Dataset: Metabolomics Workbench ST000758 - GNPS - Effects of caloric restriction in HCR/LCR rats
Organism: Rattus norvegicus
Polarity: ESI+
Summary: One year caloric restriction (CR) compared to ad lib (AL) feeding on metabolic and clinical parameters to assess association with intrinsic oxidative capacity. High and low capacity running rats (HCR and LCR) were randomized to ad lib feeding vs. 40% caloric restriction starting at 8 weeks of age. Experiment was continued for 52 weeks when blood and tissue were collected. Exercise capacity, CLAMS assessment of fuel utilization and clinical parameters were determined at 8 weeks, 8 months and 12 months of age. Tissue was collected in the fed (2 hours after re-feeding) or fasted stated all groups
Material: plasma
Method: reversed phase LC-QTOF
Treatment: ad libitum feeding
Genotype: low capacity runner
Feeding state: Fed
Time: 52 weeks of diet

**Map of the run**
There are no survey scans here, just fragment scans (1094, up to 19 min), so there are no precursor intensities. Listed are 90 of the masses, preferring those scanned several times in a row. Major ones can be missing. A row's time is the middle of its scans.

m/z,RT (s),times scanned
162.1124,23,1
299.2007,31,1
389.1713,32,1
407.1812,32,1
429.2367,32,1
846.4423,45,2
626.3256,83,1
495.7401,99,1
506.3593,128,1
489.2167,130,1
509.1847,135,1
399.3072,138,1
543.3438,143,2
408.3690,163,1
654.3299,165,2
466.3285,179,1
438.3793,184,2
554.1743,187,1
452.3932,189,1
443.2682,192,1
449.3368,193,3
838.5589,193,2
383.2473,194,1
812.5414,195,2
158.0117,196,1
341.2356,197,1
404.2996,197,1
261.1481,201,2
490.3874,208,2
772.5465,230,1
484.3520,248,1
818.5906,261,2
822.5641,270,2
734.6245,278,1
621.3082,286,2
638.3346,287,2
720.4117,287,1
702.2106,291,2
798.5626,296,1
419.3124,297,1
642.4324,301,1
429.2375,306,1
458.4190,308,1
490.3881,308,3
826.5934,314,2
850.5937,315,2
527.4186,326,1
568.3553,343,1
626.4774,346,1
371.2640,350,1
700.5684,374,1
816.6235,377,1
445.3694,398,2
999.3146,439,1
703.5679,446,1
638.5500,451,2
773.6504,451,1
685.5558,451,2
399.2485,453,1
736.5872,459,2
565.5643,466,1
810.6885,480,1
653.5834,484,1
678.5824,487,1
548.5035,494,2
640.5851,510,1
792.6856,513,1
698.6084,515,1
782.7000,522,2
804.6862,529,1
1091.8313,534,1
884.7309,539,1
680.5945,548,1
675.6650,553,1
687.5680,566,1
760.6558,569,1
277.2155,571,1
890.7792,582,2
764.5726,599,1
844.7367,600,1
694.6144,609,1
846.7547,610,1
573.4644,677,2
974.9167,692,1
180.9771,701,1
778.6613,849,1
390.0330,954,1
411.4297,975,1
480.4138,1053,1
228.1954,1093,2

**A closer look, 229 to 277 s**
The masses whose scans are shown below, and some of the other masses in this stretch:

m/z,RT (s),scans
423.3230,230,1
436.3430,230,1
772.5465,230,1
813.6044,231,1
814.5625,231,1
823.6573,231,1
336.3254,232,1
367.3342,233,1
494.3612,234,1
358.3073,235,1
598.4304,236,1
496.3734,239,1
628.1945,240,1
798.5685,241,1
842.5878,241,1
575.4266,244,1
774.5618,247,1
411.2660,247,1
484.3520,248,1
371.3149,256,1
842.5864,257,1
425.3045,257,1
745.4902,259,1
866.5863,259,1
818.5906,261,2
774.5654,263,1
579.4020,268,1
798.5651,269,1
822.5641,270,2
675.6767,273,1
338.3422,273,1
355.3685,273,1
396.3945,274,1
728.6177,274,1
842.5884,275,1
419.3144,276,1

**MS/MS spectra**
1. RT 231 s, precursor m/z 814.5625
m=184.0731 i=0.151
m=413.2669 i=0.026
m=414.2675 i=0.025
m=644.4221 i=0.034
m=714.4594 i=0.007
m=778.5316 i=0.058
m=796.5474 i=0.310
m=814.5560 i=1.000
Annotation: Ion formula probably C44H81NO10P+.
Fragment ions: 184.0731 C5H15NO4P+; 796.5474 C44H79NO9P+ loss of H2O; 814.5560 C44H81NO10P+ precursor

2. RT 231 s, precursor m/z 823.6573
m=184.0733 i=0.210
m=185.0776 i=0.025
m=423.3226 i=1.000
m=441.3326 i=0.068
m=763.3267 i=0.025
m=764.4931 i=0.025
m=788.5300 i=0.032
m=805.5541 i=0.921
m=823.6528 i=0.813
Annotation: Ion formula probably C54H88NaO4+.
Fragment ions: 423.3226 C27H44NaO2+; 441.3326 C27H46NaO3+; 823.6528 C54H88NaO4+ precursor

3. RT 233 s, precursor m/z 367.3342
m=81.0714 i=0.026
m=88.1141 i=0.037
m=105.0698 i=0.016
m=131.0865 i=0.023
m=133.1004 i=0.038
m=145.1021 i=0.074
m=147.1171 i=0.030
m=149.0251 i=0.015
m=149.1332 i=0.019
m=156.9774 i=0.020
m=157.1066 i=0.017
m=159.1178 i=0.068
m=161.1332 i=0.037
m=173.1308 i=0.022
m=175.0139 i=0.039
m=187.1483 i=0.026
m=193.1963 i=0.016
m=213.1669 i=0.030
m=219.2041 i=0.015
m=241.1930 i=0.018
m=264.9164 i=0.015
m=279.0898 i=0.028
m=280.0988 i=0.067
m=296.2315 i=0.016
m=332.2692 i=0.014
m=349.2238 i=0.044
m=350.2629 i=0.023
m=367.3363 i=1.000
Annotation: The ion is C27H43+. A better scan would help confirm this.

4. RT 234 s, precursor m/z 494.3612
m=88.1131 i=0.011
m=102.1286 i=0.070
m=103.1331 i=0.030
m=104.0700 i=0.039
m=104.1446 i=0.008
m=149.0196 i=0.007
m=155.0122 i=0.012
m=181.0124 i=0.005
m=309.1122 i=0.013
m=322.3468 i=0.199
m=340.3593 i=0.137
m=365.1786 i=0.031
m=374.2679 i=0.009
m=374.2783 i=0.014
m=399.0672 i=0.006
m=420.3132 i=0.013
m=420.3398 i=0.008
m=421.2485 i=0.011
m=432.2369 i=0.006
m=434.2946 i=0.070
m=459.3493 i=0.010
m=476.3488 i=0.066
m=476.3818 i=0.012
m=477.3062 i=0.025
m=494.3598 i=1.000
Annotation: Probably LPE O-20:1, C25H52NO6P, as [M+H]+.
Fragment ions: 88.1131 C5H14N+; 102.1286 C6H16N+; 104.0700 C4H10NO2+; 322.3468 C22H44N+; 340.3593 C22H46NO+; 476.3488 C25H51NO5P+ loss of H2O; 494.3598 C25H53NO6P+ precursor

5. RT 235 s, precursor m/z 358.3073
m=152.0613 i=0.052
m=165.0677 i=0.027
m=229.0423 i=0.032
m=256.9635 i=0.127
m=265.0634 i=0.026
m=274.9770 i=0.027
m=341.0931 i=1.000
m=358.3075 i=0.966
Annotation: The ion is C22H41NNaO+. Another ion of the same compound would help confirm this. Much of the strong signal is not assigned to this ion.

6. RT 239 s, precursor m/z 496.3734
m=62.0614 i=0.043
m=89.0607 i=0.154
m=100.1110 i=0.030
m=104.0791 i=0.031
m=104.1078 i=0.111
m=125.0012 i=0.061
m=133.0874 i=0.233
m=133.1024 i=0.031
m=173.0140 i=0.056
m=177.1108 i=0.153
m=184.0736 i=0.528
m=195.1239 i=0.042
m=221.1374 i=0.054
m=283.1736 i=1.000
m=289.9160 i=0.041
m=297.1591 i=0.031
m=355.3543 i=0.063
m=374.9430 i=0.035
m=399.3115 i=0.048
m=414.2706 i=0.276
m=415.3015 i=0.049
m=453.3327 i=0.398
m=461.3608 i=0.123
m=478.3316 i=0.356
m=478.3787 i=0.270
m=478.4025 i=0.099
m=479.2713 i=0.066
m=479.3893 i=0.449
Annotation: Ion formula probably C25H55NO6P+. A better scan would help confirm this.

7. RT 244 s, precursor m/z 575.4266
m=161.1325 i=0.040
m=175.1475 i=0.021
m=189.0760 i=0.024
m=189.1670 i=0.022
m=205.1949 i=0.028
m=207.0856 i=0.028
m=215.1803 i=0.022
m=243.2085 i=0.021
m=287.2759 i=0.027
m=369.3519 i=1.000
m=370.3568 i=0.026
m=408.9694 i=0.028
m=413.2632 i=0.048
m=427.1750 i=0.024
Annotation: C35H59O6+; most likely C35H58O6 as [M+H]+. No structure assigned.
Fragment ions: 369.3519 C27H45+
Structure candidates for C35H58O6 [M+H]+, most likely first: CC(C)CCCC(C)C1CCC2C3CC=C4CC(OC(=O)CCC(=O)OCCOCCO)CCC4(C)C3CCC12C: 0.23; COCCOC(=O)C(CCO)C(=O)OC1CCC2(C)C(=CCC3C2CCC2(C)C(C(C)CCCC(C)C)CCC32)C1: 0.17; CC(C)CCCC(C)C1CCC2C3CC=C4CC(OC(=O)OCC5CC(O)CC(O)C5O)CCC4(C)C3CCC12C: 0.06; CC(C)CCCC(C)C1CCC2C3CC=C4CC(C(CCOCCO)(CC(=O)O)C(=O)O)CCC4(C)C3CCC12C: 0.05; not listed: 0.49

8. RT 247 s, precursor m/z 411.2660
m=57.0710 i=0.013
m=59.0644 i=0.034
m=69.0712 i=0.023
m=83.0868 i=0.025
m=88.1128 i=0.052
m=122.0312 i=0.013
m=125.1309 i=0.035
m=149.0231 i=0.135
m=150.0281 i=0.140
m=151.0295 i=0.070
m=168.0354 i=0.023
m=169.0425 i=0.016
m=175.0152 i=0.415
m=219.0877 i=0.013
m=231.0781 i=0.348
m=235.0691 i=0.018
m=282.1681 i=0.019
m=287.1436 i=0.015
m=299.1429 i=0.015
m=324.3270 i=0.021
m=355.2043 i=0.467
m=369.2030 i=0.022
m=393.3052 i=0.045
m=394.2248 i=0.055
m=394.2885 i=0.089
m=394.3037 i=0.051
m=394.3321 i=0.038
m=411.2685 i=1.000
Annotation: Precursor loses C4H8 to 355.2043. Low-mass fragments fit 88.1128 C5H14N+.

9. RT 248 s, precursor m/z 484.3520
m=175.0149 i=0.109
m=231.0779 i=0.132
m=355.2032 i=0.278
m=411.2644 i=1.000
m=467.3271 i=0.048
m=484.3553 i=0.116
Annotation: Formula candidates: C29H46N3O3+ 0.63. If right, neutral C29H45N3O3, [M+H]+. Under C29H46N3O3+: assigned product ions: 467.3271 C29H43N2O3+, 411.2644 C25H35N2O3+, 355.2032 C21H27N2O3+, 231.0779 C12H11N2O3+.

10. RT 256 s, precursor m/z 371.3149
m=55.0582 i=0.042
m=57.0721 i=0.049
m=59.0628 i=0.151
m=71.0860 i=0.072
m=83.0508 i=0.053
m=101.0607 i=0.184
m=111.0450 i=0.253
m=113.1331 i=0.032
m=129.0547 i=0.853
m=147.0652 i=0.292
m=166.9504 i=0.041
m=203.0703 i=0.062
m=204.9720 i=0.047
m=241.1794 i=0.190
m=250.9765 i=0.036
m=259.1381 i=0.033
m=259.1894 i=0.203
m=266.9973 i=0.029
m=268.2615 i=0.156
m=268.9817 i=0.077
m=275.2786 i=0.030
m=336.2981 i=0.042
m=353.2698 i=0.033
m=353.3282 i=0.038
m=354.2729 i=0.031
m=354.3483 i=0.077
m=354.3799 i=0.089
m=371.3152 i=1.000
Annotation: [M+H]+ of C22H42O4; best candidate, uncertain: Di(2-ethylhexyl) adipate, CCCCC(CC)COC(=O)CCCCC(=O)OCC(CC)CCCC.
Fragment ions: 71.0860 C5H11+; 101.0607 C5H9O2+; 111.0450 C6H7O2+; 129.0547 C6H9O3+; 147.0652 C6H11O4+; 241.1794 C14H25O3+; 259.1894 C14H27O4+; 371.3152 C22H43O4+ precursor
Structure candidates for C22H42O4 [M+H]+, most likely first: Di(2-ethylhexyl) adipate, CCCCC(CC)COC(=O)CCCCC(=O)OCC(CC)CCCC: 0.55; Dioctyl adipate, CCCCCCCCOC(=O)CCCCC(=O)OCCCCCCCC: 0.12; bis(6-methylheptyl) hexanedioate, CC(C)CCCCCOC(=O)CCCCC(=O)OCCCCCC(C)C: 0.04; not listed: 0.29

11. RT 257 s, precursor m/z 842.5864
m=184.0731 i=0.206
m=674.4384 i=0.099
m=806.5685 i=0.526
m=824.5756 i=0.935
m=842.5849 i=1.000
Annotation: Precursor loses H2O to 824.5756, 2 H2O to 806.5685.

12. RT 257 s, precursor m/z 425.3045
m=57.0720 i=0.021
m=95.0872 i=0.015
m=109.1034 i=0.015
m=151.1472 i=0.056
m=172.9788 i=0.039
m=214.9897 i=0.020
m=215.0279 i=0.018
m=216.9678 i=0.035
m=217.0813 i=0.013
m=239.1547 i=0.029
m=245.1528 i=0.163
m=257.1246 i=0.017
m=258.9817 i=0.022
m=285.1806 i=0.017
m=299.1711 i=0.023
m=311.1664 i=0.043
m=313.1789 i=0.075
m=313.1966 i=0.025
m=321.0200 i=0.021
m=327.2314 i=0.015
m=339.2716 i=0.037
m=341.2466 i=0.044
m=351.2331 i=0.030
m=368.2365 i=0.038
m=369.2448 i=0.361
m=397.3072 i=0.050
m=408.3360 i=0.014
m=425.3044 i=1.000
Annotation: Ion formula probably C28H41O3+. A better scan would help confirm this.
Fragment ions: 245.1528 C16H21O2+; 311.1664 C20H23O3+; 313.1789 C20H25O3+; 327.2314 C22H31O2+ loss of C6H10O; 341.2466 C23H33O2+ loss of C5H8O; 351.2331 C24H31O2+ loss of C4H10O; 368.2365 C24H32O3+•; 369.2448 C24H33O3+ loss of C4H8; 425.3044 C28H41O3+ precursor

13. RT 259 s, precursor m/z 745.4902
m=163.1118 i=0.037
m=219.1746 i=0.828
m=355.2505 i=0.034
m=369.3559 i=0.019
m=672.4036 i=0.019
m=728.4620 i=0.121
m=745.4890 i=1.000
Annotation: [M+NH4]+ of C44H61N3O6; best candidate, uncertain: CC(C)(C)c1cc(Cn2c(=O)n(Cc3cc(C(C)(C)C)c(O)c(C(C)(C)C)c3)c(=O)n(Cc3cc(C(C)(C)C)c(O)c(C(C)(C)C)c3)c2=O)ccc1O. Class: Benzene and substituted derivatives.
Fragment ions: 163.1118 C11H15O+; 219.1746 C15H23O+; 728.4620 C44H62N3O6+ loss of NH3; 745.4890 C44H65N4O6+ precursor
Structure candidates for C44H61N3O6 [M+NH4]+, most likely first: CC(C)(C)c1cc(Cn2c(=O)n(Cc3cc(C(C)(C)C)c(O)c(C(C)(C)C)c3)c(=O)n(Cc3cc(C(C)(C)C)c(O)c(C(C)(C)C)c3)c2=O)ccc1O: 0.67; not listed: 0.33

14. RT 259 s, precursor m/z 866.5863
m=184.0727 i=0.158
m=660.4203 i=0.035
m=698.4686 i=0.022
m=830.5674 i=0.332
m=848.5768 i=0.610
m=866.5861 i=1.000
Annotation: Tentatively the lipid PC 40:6;O2 (C48H84NO10P, [M+H]+).
Fragment ions: 184.0727 C5H15NO4P+; 660.4203 C34H63NO9P+; 830.5674 C48H81NO8P+ loss of 2 H2O; 848.5768 C48H83NO9P+ loss of H2O; 866.5861 C48H85NO10P+ precursor

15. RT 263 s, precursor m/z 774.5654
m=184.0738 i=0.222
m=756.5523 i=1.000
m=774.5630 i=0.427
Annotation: Probably PC 34:2;O, C42H80NO9P, as [M+H]+.
Fragment ions: 184.0738 C5H15NO4P+; 756.5523 C42H79NO8P+ loss of H2O; 774.5630 C42H81NO9P+ precursor

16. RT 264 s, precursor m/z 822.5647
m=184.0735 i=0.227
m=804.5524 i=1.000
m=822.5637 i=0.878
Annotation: Probably PC 38:6;O, C46H80NO9P, as [M+H]+.
Fragment ions: 184.0735 C5H15NO4P+; 804.5524 C46H79NO8P+ loss of H2O; 822.5637 C46H81NO9P+ precursor

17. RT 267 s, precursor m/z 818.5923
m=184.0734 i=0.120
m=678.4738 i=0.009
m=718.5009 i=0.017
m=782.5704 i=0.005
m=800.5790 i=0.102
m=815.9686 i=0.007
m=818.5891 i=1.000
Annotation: C44H85NO10P+; most likely C44H84NO10P as [M+H]+. No structure assigned. Class: Glycerophospholipids.
Fragment ions: 184.0734 C5H15NO4P+; 678.4738 C35H69NO9P+; 718.5009 C38H73NO9P+; 782.5704 C44H81NO8P+ loss of 2 H2O; 800.5790 C44H83NO9P+ loss of H2O; 818.5891 C44H85NO10P+ precursor

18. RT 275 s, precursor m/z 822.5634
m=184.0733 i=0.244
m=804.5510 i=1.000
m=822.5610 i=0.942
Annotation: Probably PC 38:6;O, C46H80NO9P, as [M+H]+.
Fragment ions: 184.0733 C5H15NO4P+; 804.5510 C46H79NO8P+ loss of H2O; 822.5610 C46H81NO9P+ precursor

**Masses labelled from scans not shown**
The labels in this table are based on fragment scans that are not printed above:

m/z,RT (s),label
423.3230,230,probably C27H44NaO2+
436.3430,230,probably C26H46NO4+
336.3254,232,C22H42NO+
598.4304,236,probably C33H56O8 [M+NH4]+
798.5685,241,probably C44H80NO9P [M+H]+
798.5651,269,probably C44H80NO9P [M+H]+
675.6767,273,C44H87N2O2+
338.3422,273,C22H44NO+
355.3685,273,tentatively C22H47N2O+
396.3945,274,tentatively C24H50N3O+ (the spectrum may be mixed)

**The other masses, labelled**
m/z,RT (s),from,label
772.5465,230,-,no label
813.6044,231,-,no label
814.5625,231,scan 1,tentatively C44H81NO10P+
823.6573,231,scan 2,tentatively C54H88NaO4+
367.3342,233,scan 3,probably C27H43+
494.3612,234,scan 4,"likely LPE O-20:1, C25H52NO6P [M+H]+"
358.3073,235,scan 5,probably C22H41NNaO+ (the spectrum may be mixed)
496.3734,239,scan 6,tentatively C25H55NO6P+
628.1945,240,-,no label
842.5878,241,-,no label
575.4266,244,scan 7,probably C35H58O6 [M+H]+
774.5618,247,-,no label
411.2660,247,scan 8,no label
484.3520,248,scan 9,no label
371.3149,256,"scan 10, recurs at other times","tentatively Di(2-ethylhexyl) adipate, C22H42O4 [M+H]+, usually a lab contaminant (perhaps background, or a peak's tail)"
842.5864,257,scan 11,no label
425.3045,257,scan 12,tentatively C28H41O3+
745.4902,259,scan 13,"tentatively CC(C)(C)c1cc(Cn2c(=O)n(Cc3cc(C(C)(C)C)c(O)c(C(C)(C)C)c3)c(=O)n(Cc3cc(C(C)(C)C)c(O)c(C(C)(C)C)c3)c2=O)ccc1O, C44H61N3O6 [M+NH4]+, usually a lab contaminant"
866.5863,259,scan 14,"tentatively PC 40:6;O2, C48H84NO10P [M+H]+"
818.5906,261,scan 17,probably C44H84NO10P [M+H]+
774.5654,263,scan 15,"likely PC 34:2;O, C42H80NO9P [M+H]+"
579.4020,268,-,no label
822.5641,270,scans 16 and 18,"likely PC 38:6;O, C46H80NO9P [M+H]+"
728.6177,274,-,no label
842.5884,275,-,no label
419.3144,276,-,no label